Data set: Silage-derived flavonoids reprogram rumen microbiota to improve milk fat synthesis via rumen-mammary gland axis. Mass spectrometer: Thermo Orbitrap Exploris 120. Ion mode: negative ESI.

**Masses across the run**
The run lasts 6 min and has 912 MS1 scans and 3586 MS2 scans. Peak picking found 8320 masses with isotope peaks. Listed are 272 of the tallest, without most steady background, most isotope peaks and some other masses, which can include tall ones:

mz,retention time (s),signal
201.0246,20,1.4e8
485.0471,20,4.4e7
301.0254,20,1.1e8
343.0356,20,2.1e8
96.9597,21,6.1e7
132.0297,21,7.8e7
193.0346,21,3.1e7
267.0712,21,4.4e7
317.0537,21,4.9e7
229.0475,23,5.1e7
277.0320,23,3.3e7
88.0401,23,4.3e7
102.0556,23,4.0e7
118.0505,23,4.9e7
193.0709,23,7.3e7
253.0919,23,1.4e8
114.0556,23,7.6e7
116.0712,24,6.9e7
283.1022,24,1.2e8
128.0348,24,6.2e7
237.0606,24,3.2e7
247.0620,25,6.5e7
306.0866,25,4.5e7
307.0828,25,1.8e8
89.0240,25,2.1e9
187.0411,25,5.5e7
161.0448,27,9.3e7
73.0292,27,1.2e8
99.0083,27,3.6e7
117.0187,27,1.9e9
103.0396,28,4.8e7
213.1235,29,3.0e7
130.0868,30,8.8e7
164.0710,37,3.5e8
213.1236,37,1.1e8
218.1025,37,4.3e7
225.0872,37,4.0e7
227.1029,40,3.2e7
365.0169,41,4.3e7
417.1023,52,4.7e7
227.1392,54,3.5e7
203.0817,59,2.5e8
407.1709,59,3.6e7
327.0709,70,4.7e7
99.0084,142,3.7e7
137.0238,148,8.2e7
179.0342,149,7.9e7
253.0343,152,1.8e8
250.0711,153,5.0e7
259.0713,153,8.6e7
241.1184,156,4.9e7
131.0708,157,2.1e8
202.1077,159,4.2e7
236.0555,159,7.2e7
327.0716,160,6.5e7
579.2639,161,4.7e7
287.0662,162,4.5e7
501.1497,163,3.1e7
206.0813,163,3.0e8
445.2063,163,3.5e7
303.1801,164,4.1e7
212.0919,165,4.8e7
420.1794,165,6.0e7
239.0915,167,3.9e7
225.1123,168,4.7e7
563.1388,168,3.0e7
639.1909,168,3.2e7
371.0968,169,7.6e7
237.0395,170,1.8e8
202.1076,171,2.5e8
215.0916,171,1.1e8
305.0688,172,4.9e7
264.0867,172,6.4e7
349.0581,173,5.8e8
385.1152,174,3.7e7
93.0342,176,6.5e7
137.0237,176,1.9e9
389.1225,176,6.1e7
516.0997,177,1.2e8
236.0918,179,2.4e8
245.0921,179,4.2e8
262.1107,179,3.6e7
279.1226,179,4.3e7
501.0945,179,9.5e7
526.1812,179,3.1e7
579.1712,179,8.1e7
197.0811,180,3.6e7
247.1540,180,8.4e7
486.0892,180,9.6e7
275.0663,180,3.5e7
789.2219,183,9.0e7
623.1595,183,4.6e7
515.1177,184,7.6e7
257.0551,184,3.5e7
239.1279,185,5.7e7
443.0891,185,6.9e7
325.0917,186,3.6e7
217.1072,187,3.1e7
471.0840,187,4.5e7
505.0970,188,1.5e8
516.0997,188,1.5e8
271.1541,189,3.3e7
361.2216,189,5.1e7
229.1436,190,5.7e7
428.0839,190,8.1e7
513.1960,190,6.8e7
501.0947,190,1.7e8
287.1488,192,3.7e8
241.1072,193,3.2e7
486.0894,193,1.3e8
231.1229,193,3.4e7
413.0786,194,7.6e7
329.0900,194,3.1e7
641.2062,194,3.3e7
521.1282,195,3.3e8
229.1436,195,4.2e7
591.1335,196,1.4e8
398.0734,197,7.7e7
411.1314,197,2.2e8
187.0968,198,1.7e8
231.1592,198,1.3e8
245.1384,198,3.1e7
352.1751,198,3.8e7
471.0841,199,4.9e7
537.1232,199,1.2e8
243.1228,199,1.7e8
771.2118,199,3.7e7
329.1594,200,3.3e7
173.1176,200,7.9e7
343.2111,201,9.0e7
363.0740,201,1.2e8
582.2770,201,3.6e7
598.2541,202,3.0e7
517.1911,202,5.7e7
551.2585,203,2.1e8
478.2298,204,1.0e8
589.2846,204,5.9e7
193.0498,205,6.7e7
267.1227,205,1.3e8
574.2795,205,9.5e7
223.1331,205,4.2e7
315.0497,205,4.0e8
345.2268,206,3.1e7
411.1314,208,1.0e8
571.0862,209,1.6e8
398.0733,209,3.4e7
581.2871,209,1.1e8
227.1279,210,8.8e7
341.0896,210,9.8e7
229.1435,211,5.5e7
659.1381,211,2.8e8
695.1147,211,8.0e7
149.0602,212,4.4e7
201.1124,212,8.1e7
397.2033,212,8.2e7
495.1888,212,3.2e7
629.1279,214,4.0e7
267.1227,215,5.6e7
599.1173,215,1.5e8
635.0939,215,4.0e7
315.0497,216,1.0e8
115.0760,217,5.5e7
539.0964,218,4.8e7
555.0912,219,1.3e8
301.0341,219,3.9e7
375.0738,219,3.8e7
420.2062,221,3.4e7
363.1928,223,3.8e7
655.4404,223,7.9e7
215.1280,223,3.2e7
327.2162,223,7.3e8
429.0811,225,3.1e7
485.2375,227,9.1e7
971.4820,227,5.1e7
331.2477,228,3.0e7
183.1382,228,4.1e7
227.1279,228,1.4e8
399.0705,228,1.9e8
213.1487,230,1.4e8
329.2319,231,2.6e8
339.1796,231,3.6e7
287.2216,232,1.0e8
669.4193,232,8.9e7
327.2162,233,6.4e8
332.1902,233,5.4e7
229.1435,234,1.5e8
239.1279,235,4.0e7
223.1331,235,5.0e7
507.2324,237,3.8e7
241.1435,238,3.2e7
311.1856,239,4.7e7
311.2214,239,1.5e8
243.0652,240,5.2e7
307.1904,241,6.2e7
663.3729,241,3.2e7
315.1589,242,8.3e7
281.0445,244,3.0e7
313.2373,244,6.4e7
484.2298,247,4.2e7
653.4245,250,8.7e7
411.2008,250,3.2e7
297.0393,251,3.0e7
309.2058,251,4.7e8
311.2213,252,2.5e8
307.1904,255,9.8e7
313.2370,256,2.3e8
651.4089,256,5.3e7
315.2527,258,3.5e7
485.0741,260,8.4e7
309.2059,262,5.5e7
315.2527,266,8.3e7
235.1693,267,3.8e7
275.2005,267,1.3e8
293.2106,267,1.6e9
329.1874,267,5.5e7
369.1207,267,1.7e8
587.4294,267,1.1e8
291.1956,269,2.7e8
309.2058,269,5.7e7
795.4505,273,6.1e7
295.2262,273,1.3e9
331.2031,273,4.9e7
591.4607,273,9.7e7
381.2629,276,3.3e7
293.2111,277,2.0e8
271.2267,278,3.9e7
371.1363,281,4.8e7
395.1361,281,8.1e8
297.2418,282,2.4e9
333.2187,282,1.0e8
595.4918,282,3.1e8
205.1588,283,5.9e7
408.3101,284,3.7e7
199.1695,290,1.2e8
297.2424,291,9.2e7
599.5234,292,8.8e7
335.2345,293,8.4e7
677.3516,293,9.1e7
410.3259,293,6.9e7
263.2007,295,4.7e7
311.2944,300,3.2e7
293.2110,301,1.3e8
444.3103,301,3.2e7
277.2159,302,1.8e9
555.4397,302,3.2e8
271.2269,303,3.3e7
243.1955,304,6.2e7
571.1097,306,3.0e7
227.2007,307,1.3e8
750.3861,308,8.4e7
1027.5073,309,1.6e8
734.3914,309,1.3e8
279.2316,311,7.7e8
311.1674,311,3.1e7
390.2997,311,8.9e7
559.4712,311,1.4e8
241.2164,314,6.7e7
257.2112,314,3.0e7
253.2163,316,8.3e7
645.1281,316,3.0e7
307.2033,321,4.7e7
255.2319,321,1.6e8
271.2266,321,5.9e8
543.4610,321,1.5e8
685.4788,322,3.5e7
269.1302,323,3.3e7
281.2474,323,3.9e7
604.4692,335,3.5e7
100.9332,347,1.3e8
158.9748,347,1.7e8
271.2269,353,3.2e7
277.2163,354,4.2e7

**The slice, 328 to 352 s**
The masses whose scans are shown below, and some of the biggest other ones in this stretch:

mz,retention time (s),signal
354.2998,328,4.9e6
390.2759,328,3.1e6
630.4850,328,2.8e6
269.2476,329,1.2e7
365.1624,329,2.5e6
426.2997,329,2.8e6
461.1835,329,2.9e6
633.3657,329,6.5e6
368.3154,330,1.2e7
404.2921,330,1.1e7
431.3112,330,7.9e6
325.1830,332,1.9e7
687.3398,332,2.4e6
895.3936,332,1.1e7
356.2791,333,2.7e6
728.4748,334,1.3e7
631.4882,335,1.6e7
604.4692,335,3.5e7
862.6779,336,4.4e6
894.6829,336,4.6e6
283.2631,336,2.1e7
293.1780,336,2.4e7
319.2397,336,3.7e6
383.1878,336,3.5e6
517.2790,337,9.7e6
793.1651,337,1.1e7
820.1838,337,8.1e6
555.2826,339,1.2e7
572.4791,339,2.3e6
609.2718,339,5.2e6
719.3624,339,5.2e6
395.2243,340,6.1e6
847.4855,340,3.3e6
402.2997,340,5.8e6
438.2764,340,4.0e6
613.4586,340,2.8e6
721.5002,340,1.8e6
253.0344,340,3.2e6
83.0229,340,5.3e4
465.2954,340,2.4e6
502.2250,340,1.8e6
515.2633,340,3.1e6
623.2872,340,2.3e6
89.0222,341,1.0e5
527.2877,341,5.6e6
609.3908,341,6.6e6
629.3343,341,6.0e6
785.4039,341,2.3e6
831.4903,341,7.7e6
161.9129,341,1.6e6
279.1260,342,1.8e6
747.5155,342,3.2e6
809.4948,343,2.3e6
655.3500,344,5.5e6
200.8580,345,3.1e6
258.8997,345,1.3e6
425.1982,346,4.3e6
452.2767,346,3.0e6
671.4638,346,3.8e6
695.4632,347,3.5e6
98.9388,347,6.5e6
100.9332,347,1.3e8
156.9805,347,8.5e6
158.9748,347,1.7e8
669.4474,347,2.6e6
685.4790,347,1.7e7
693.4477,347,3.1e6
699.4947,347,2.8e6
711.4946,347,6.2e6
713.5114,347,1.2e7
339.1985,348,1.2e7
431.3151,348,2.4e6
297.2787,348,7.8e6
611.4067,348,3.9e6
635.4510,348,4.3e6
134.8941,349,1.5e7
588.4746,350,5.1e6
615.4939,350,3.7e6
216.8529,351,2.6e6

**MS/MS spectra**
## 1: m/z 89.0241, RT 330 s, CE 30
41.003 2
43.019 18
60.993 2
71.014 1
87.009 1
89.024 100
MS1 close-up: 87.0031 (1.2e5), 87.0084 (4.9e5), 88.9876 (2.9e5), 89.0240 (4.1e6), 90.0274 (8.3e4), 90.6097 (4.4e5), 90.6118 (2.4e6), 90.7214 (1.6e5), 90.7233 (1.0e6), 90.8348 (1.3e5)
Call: Ion formula C3H5O3-; adduct and structure open. (p = 1.00).
Assigned peaks:
89.024 = C3H5O3- (precursor)
71.014 = C3H3O2-
60.993 = CHO3-
43.019 = C2H3O-
41.003 = C2HO-

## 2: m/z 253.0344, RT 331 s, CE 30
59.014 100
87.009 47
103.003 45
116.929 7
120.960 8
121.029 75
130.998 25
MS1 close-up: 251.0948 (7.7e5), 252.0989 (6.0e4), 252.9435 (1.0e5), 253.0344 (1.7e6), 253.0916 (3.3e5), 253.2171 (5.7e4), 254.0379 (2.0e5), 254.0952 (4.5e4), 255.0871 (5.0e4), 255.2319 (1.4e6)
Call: Ion formula C11H9O7-; adduct and structure open. (p = 1.00).
Assigned peaks:
130.998 = C4H3O5-
121.029 = C7H5O2-
103.003 = C3H3O4-
87.009 = C3H3O3-
59.014 = C2H3O2-

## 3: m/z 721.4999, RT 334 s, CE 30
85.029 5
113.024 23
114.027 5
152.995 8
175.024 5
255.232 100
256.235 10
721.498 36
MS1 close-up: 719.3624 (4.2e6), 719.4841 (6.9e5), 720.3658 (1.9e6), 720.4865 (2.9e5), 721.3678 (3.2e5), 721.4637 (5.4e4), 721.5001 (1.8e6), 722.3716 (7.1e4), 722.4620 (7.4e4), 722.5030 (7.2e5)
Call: [M-H]- of PG 16:0_16:0, C38H75O10P (rule-based lipid annotation). Branching and the place of the chain on the backbone are not determined.
Assigned peaks:
721.498 = C38H74O10P- (precursor)
255.232 = C16H31O2-
175.024 = C6H7O6-
152.995 = C3H6O5P-
113.024 = C5H5O3-
85.029 = C4H5O2-

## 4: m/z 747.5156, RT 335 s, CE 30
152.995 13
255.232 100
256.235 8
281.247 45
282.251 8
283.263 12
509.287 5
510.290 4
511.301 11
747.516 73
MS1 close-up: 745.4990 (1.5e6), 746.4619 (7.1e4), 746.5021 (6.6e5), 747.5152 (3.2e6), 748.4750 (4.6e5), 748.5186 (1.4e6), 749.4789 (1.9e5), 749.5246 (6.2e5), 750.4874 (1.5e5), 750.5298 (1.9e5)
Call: Lipid: PG 16:0_18:1 (C40H77O10P, [M-H]-).
Assigned peaks:
747.516 = C40H76O10P- (precursor)
509.287 = C24H46O9P-
283.263 = C18H35O2-
281.247 = C18H33O2-
255.232 = C16H31O2-
152.995 = C3H6O5P-

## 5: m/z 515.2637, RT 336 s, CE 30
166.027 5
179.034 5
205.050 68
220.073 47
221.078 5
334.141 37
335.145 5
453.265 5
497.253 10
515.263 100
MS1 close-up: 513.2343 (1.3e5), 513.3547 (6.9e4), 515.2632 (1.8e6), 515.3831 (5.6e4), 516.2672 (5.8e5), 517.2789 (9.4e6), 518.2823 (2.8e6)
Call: C29H39O8-; most likely C29H40O8 as [M-H]-. No structure assigned. (p = 0.96).
Assigned peaks:
515.263 = C29H39O8- (precursor)
497.253 = C29H37O7-
334.141 = C18H22O6-•
220.073 = C12H12O4-•
205.050 = C11H9O4-
179.034 = C9H7O4-

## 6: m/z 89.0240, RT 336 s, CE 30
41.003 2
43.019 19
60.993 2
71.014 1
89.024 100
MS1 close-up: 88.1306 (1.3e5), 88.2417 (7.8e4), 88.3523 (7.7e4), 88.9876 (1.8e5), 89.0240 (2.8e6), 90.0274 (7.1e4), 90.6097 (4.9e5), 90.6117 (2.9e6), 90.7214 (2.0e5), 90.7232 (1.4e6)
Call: Ion formula C3H5O3-; adduct and structure open. May be an in-source fragment. (p = 1.00).
Assigned peaks:
89.024 = C3H5O3- (precursor)
71.014 = C3H3O2-
60.993 = CHO3-
43.019 = C2H3O-
41.003 = C2HO-

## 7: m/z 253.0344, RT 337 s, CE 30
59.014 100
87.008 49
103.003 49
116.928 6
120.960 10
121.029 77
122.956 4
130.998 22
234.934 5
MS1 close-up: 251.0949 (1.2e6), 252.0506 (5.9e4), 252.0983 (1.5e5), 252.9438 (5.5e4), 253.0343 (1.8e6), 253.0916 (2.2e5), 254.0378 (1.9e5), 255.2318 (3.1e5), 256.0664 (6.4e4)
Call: Ion formula C11H9O7-; adduct and structure open. (p = 1.00).
Assigned peaks:
130.998 = C4H3O5-
121.029 = C7H5O2-
103.003 = C3H3O4-
87.008 = C3H3O3-
59.014 = C2H3O2-

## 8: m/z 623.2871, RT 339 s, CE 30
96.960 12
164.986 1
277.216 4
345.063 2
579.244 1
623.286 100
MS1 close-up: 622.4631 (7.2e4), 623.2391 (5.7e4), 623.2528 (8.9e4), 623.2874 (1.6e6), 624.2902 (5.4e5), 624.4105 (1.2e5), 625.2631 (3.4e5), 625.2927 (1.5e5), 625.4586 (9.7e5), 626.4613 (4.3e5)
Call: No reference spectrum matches. Candidate ion formulas, none certain: C32H47O10S-, score 0.85. If right, neutral C32H48O10S, [M-H]-. Under C32H47O10S-: assigned ions: 345.063 C14H17O8S-, 277.216 C18H29O2-, 164.986 C4H5O5S-, 96.960 HO4S-.

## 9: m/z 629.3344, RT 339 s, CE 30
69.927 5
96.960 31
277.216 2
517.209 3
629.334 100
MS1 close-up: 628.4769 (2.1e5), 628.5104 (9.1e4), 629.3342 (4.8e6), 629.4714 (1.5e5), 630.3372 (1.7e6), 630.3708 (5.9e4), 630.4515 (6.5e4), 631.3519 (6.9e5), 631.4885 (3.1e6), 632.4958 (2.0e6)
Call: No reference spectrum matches. Candidate ion formulas, none certain: C32H53O10S-, score 0.27.

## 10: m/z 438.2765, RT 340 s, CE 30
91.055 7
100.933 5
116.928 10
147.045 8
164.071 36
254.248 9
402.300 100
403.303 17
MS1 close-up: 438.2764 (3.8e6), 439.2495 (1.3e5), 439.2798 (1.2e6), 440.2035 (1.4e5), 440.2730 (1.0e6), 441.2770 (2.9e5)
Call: [M+Cl]- of C25H41NO3; a weak lead is Phe-C16:0, CCCCCCCCCCCCCCCC(=O)NC(Cc1ccccc1)C(=O)O or something close to it. (p = 0.52).
Assigned peaks:
402.300 = C25H40NO3-
254.248 = C16H32NO-
164.071 = C9H10NO2-
147.045 = C9H7O2-
91.055 = C7H7-

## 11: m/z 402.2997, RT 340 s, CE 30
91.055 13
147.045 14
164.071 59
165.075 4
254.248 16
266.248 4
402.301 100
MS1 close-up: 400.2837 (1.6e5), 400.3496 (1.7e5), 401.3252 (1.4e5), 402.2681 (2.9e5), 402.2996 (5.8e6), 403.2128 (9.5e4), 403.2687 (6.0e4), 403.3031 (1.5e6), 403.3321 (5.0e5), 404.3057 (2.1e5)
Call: Elutes with scan 10, and the two masses fit one molecule, C25H41NO3, as [M+Cl]- there and [M-H]- here. The ion is then C25H40NO3-.
Assigned peaks:
402.301 = C25H40NO3- (precursor)
266.248 = C17H32NO-
254.248 = C16H32NO-
164.071 = C9H10NO2-
147.045 = C9H7O2-
91.055 = C7H7-

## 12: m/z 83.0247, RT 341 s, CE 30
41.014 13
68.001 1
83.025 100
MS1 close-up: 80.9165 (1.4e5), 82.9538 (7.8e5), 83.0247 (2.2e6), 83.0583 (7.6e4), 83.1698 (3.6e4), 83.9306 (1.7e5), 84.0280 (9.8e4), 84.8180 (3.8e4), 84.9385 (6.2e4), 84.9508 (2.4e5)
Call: C3H3N2O-; most likely C3H4N2O as [M-H]-. No structure assigned. (p = 0.99).
Ranked candidates for C3H4N2O [M-H]-:
N-cyanoacetamide, CC(=O)NC#N, p=0.39
other, p=0.61
Assigned peaks:
83.025 = C3H3N2O- (precursor)
68.001 = C2N2O-•

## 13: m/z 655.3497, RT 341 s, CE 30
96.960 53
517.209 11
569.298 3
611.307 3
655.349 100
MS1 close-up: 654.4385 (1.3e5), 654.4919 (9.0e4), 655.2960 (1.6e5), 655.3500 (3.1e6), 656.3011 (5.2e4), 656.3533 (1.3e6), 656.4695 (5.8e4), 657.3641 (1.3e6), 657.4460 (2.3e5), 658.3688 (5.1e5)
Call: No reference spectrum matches. Candidate ion formulas, none certain: C34H55O10S-, score 0.22.

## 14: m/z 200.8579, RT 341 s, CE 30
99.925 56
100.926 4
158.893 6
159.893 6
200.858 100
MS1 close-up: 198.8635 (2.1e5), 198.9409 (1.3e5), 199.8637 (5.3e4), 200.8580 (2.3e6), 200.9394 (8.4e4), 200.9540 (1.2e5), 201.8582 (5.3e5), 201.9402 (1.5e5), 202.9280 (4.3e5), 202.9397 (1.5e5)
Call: Reads as inorganic or metal-containing ion. (p = 0.80)

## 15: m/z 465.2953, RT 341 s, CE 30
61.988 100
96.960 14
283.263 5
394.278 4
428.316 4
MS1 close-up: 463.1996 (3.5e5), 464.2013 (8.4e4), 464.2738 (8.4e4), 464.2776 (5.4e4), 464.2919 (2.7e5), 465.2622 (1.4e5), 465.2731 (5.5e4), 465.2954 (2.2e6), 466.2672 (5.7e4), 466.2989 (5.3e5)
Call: Appears at about the same time as scan 10, and together they fit one molecule, C25H41NO3, as [M+Cl]- there and [M+NO3]- here. Going by this scan only: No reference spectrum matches. Candidate ion formulas, none certain: C25H41N2O6-, score 0.46.

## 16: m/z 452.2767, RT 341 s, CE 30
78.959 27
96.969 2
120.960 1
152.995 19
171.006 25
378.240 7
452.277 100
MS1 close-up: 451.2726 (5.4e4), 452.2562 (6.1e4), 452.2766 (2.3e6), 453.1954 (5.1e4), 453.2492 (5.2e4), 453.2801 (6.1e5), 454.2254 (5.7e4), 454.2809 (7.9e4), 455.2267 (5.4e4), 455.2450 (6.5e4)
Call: Ion formula C21H43NO7P-; adduct and structure open. (p = 1.00). Likely class: Glycerophospholipids.
Assigned peaks:
452.277 = C21H43NO7P- (precursor)
378.240 = C18H37NO5P-
171.006 = C3H8O6P-
152.995 = C3H6O5P-
96.969 = H2O4P-
78.959 = O3P-

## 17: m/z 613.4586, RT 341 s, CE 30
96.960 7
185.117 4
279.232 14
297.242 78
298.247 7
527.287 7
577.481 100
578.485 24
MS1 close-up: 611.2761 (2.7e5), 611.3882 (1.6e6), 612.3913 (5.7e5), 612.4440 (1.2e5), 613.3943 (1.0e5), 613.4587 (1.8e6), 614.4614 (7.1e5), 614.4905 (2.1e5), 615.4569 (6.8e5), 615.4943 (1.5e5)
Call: Tentative composition C36H66ClO5-. (p = 0.51).
Assigned peaks:
577.481 = C36H65O5-
297.242 = C18H33O3-
279.232 = C18H31O2-
185.117 = C10H17O3-

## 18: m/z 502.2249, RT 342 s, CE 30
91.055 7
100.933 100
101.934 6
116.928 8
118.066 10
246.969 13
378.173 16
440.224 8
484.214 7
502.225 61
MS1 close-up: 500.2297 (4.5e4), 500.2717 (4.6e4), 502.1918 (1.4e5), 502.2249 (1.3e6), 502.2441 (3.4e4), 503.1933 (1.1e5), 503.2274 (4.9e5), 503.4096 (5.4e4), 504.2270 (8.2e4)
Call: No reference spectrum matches. No formula scored well. Low-mass fragments fit 118.066 C8H8N-, 91.055 C7H7-.

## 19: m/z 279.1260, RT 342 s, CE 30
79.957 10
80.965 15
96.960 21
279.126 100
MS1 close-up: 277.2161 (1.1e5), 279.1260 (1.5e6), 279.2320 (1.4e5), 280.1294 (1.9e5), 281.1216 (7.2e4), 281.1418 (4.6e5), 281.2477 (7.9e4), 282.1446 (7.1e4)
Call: C12H23O5S-; most likely C12H24O5S as [M-H]-. No structure assigned. (p = 0.88).
Assigned peaks:
279.126 = C12H23O5S- (precursor)
96.960 = HO4S-
80.965 = HO3S-

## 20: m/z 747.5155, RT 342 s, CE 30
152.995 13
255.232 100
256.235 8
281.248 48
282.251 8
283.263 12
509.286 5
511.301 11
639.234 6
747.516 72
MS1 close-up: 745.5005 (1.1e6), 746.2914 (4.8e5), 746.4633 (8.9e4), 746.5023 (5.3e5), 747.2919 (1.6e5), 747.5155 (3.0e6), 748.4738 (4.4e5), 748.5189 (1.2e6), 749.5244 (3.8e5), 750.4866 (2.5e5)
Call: PG 16:0_18:1, C40H77O10P, [M-H]-; phosphatidylglycerol (or its isomer BMP) by its class-specific fragments.
Assigned peaks:
747.516 = C40H76O10P- (precursor)
511.301 = C24H48O9P-
509.286 = C24H46O9P-
283.263 = C18H35O2-
281.248 = C18H33O2-
255.232 = C16H31O2-
152.995 = C3H6O5P-

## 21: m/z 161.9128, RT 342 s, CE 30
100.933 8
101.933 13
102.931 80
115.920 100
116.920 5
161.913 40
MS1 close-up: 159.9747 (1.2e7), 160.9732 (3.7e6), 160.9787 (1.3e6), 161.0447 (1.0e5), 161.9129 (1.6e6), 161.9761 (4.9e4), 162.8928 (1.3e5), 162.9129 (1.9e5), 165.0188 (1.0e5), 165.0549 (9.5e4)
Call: Reads as inorganic or metal-containing ion. (p = 0.80)

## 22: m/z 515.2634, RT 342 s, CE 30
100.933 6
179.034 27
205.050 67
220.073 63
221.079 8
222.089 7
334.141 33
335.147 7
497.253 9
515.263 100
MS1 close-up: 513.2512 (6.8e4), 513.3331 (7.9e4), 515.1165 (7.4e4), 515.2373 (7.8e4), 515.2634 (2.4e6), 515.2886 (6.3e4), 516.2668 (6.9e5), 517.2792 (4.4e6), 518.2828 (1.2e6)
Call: C29H39O8-; most likely C29H40O8 as [M-H]-. No structure assigned. (p = 0.96).
Assigned peaks:
515.263 = C29H39O8- (precursor)
497.253 = C29H37O7-
334.141 = C18H22O6-•
222.089 = C12H14O4-•
220.073 = C12H12O4-•
205.050 = C11H9O4-
179.034 = C9H7O4-

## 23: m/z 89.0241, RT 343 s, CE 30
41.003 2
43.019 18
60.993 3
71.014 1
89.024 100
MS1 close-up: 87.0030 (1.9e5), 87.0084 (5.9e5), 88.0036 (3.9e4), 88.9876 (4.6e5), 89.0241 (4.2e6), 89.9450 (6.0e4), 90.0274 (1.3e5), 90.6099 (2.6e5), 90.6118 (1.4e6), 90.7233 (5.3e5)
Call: Ion formula C3H5O3-; adduct and structure open. (p = 1.00).
Assigned peaks:
89.024 = C3H5O3- (precursor)
71.014 = C3H3O2-
60.993 = CHO3-
43.019 = C2H3O-
41.003 = C2HO-

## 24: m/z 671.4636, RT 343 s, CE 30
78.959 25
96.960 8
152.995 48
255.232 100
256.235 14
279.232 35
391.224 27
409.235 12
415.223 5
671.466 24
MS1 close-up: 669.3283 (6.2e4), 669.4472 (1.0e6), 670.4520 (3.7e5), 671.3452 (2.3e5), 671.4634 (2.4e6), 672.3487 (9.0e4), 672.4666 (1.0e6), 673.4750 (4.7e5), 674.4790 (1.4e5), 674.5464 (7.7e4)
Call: [M-H]- of PA 16:0_18:2, C37H69O8P (rule-based lipid annotation).
Assigned peaks:
671.466 = C37H68O8P- (precursor)
415.223 = C21H36O6P-
409.235 = C19H38O7P-
391.224 = C19H36O6P-
279.232 = C18H31O2-
255.232 = C16H31O2-
152.995 = C3H6O5P-
78.959 = O3P-

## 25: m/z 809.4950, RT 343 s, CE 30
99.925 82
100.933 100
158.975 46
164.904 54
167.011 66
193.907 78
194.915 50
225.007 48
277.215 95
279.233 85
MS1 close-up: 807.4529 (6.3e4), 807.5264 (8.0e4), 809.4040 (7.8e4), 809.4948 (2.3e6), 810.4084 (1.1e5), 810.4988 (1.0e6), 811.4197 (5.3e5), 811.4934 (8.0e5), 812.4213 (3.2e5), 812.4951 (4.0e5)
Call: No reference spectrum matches. No formula scored well.

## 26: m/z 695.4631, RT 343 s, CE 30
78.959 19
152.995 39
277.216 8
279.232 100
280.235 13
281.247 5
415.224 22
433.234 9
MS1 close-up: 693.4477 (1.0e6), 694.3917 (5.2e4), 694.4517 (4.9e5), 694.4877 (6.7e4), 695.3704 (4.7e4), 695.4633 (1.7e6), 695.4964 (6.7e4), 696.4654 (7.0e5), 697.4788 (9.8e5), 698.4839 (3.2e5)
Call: PA 18:2_18:2, C39H69O8P, [M-H]-; phosphatidic acid by its class-specific fragments.
Assigned peaks:
433.234 = C21H38O7P-
415.224 = C21H36O6P-
281.247 = C18H33O2-
279.232 = C18H31O2-
277.216 = C18H29O2-
152.995 = C3H6O5P-
78.959 = O3P-

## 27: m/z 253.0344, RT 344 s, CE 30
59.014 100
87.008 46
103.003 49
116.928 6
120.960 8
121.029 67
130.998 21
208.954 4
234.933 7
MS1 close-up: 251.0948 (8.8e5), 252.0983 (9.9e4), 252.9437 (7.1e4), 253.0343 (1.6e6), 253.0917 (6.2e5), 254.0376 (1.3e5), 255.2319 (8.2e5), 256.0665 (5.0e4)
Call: Ion formula C11H9O7-; adduct and structure open. (p = 1.00).
Assigned peaks:
130.998 = C4H3O5-
121.029 = C7H5O2-
103.003 = C3H3O4-
87.008 = C3H3O3-
59.014 = C2H3O2-

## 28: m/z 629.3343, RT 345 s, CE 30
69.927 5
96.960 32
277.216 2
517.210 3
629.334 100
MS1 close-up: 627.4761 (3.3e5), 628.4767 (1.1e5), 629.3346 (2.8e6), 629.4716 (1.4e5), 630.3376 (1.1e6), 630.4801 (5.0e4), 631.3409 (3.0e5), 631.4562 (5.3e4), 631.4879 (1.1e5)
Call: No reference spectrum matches. Candidate ion formulas, none certain: C32H53O10S-, score 0.30.

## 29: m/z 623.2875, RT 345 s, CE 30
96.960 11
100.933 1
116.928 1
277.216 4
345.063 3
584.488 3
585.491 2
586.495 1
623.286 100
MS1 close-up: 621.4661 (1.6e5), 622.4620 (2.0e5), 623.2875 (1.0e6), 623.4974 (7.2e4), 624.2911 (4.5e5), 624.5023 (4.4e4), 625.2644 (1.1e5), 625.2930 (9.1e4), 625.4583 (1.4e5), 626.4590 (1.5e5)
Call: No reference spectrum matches. Candidate ion formulas, none certain: C32H47O10S-, score 0.74. If right, neutral C32H48O10S, [M-H]-. Under C32H47O10S-: peaks explained: 345.063 C14H17O8S-, 277.216 C18H29O2-, 96.960 HO4S-.

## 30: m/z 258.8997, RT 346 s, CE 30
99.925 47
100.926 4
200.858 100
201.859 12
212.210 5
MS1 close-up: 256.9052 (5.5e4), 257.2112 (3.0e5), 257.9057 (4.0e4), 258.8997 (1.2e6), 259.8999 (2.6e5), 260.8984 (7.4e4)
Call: Reads as inorganic or metal-containing ion. (p = 0.80)

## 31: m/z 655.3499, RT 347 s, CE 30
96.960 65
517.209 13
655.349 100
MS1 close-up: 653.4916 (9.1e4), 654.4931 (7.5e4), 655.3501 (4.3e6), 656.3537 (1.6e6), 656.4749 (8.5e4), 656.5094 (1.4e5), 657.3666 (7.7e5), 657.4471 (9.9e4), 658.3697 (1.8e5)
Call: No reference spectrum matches. Candidate ion formulas, none certain: C34H55O10S-, score 0.32.

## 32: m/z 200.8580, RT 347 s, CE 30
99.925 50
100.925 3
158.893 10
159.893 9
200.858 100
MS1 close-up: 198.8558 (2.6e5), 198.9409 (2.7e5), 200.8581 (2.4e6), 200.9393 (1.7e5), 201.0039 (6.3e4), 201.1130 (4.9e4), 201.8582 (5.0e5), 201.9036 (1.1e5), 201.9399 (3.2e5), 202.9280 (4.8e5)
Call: Reads as inorganic or metal-containing ion. (p = 0.80)

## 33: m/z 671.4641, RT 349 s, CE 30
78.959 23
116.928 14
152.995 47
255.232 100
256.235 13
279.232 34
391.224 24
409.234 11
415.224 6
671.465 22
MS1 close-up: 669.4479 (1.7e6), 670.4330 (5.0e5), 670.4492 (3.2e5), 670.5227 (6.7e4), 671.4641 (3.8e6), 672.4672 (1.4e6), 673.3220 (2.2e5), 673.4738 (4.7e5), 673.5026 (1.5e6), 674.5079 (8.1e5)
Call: phosphatidic acid; PA 16:0_18:2; C37H69O8P; [M-H]-.
Assigned peaks:
671.465 = C37H68O8P- (precursor)
415.224 = C21H36O6P-
409.234 = C19H38O7P-
391.224 = C19H36O6P-
279.232 = C18H31O2-
255.232 = C16H31O2-
152.995 = C3H6O5P-
78.959 = O3P-

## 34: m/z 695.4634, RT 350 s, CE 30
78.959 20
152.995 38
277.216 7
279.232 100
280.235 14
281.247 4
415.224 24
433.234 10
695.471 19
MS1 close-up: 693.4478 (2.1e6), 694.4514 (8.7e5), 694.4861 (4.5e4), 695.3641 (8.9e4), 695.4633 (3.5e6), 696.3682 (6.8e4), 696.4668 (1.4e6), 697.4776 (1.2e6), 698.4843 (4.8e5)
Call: Level 3: PA 18:2_18:2 | C39H69O8P | [M-H]-. Chain lengths come from the fragments; sn-positions and double-bond positions are open.
Assigned peaks:
695.471 = C39H68O8P- (precursor)
433.234 = C21H38O7P-
415.224 = C21H36O6P-
281.247 = C18H33O2-
279.232 = C18H31O2-
277.216 = C18H29O2-
152.995 = C3H6O5P-
78.959 = O3P-

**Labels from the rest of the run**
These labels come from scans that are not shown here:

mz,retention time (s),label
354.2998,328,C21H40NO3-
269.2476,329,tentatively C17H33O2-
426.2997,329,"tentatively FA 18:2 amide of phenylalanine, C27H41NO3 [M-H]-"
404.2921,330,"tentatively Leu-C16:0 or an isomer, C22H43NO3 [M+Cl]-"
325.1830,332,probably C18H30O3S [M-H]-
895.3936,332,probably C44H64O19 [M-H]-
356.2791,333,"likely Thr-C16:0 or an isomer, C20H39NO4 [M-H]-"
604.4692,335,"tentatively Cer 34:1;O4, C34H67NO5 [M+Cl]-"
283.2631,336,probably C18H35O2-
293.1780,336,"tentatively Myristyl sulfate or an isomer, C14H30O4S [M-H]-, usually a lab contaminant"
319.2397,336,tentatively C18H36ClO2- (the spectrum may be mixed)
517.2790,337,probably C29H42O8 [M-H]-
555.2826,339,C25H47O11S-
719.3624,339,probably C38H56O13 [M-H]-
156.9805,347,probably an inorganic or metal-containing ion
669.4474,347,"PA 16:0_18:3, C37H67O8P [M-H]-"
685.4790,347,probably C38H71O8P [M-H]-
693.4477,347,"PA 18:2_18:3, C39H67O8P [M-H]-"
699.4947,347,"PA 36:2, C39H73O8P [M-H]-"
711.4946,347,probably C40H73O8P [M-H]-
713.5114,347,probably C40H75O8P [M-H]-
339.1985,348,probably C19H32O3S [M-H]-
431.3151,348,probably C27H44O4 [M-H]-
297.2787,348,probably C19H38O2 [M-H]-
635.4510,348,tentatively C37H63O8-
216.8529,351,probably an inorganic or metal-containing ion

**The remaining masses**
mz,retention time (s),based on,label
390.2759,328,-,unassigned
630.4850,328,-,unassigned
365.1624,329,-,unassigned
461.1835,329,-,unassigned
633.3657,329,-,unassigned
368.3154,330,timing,probably [M-H]- of the molecule that gives 404.2921 (tentatively Leu-C16:0 or an isomer)
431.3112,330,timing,probably [M+NO3]- of the molecule that gives 404.2921 (tentatively Leu-C16:0 or an isomer)
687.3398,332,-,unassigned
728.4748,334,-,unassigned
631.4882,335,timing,probably [M+NO3]- of the molecule that gives 604.4692 (tentatively Cer 34:1;O4)
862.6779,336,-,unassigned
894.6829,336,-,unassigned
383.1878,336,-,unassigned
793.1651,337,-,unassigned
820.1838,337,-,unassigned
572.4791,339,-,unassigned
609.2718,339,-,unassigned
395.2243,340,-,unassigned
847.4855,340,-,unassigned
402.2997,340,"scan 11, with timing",probably [M-H]- of the molecule that gives 438.2764 (tentatively Phe-C16:0 or an isomer)
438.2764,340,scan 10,"tentatively Phe-C16:0 or an isomer, C25H41NO3 [M+Cl]-"
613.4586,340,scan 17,tentatively C36H66ClO5-
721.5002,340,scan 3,"PG 16:0_16:0 or its isomer BMP, C38H75O10P [M-H]-"
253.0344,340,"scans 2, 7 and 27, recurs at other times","C11H9O7- (perhaps background, or a peak's tail)"
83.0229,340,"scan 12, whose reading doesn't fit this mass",unassigned
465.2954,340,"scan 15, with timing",probably [M+NO3]- of the molecule that gives 438.2764 (tentatively Phe-C16:0 or an isomer)
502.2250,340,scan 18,unassigned
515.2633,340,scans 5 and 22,probably C29H40O8 [M-H]-
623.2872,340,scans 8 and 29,unassigned
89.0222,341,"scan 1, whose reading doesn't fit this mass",unassigned
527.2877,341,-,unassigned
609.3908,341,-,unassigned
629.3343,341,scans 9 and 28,unassigned
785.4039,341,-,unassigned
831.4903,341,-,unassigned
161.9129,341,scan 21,probably an inorganic or metal-containing ion
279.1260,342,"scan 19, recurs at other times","probably C12H24O5S [M-H]- (perhaps background, or a peak's tail)"
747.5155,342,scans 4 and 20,"PG 16:0_18:1 or its isomer BMP, C40H77O10P [M-H]-"
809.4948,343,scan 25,unassigned
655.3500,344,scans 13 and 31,unassigned
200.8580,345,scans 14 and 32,probably an inorganic or metal-containing ion
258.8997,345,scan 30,probably an inorganic or metal-containing ion
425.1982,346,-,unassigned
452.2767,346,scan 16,C21H43NO7P-
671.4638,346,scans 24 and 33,"PA 16:0_18:2, C37H69O8P [M-H]-"
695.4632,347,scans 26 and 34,"PA 18:2_18:2, C39H69O8P [M-H]-"
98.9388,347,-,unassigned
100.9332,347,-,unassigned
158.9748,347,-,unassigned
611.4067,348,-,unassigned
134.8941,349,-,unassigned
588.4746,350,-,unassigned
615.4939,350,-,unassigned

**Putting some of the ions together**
- At 330 s, 3 masses probably come from one molecule, tentatively Leu-C16:0 or an isomer (C22H43NO3): 404.2921 [M+Cl]-, 368.3154 [M-H]- and 431.3112 [M+NO3]-.
- At 335 s, 2 masses probably come from one molecule, tentatively Cer 34:1;O4 (C34H67NO5): 604.4692 [M+Cl]- and 631.4882 [M+NO3]-.
- At 340 s, 3 masses probably come from one molecule, tentatively Phe-C16:0 or an isomer (C25H41NO3): 438.2764 [M+Cl]-, 402.2997 [M-H]- and 465.2954 [M+NO3]-.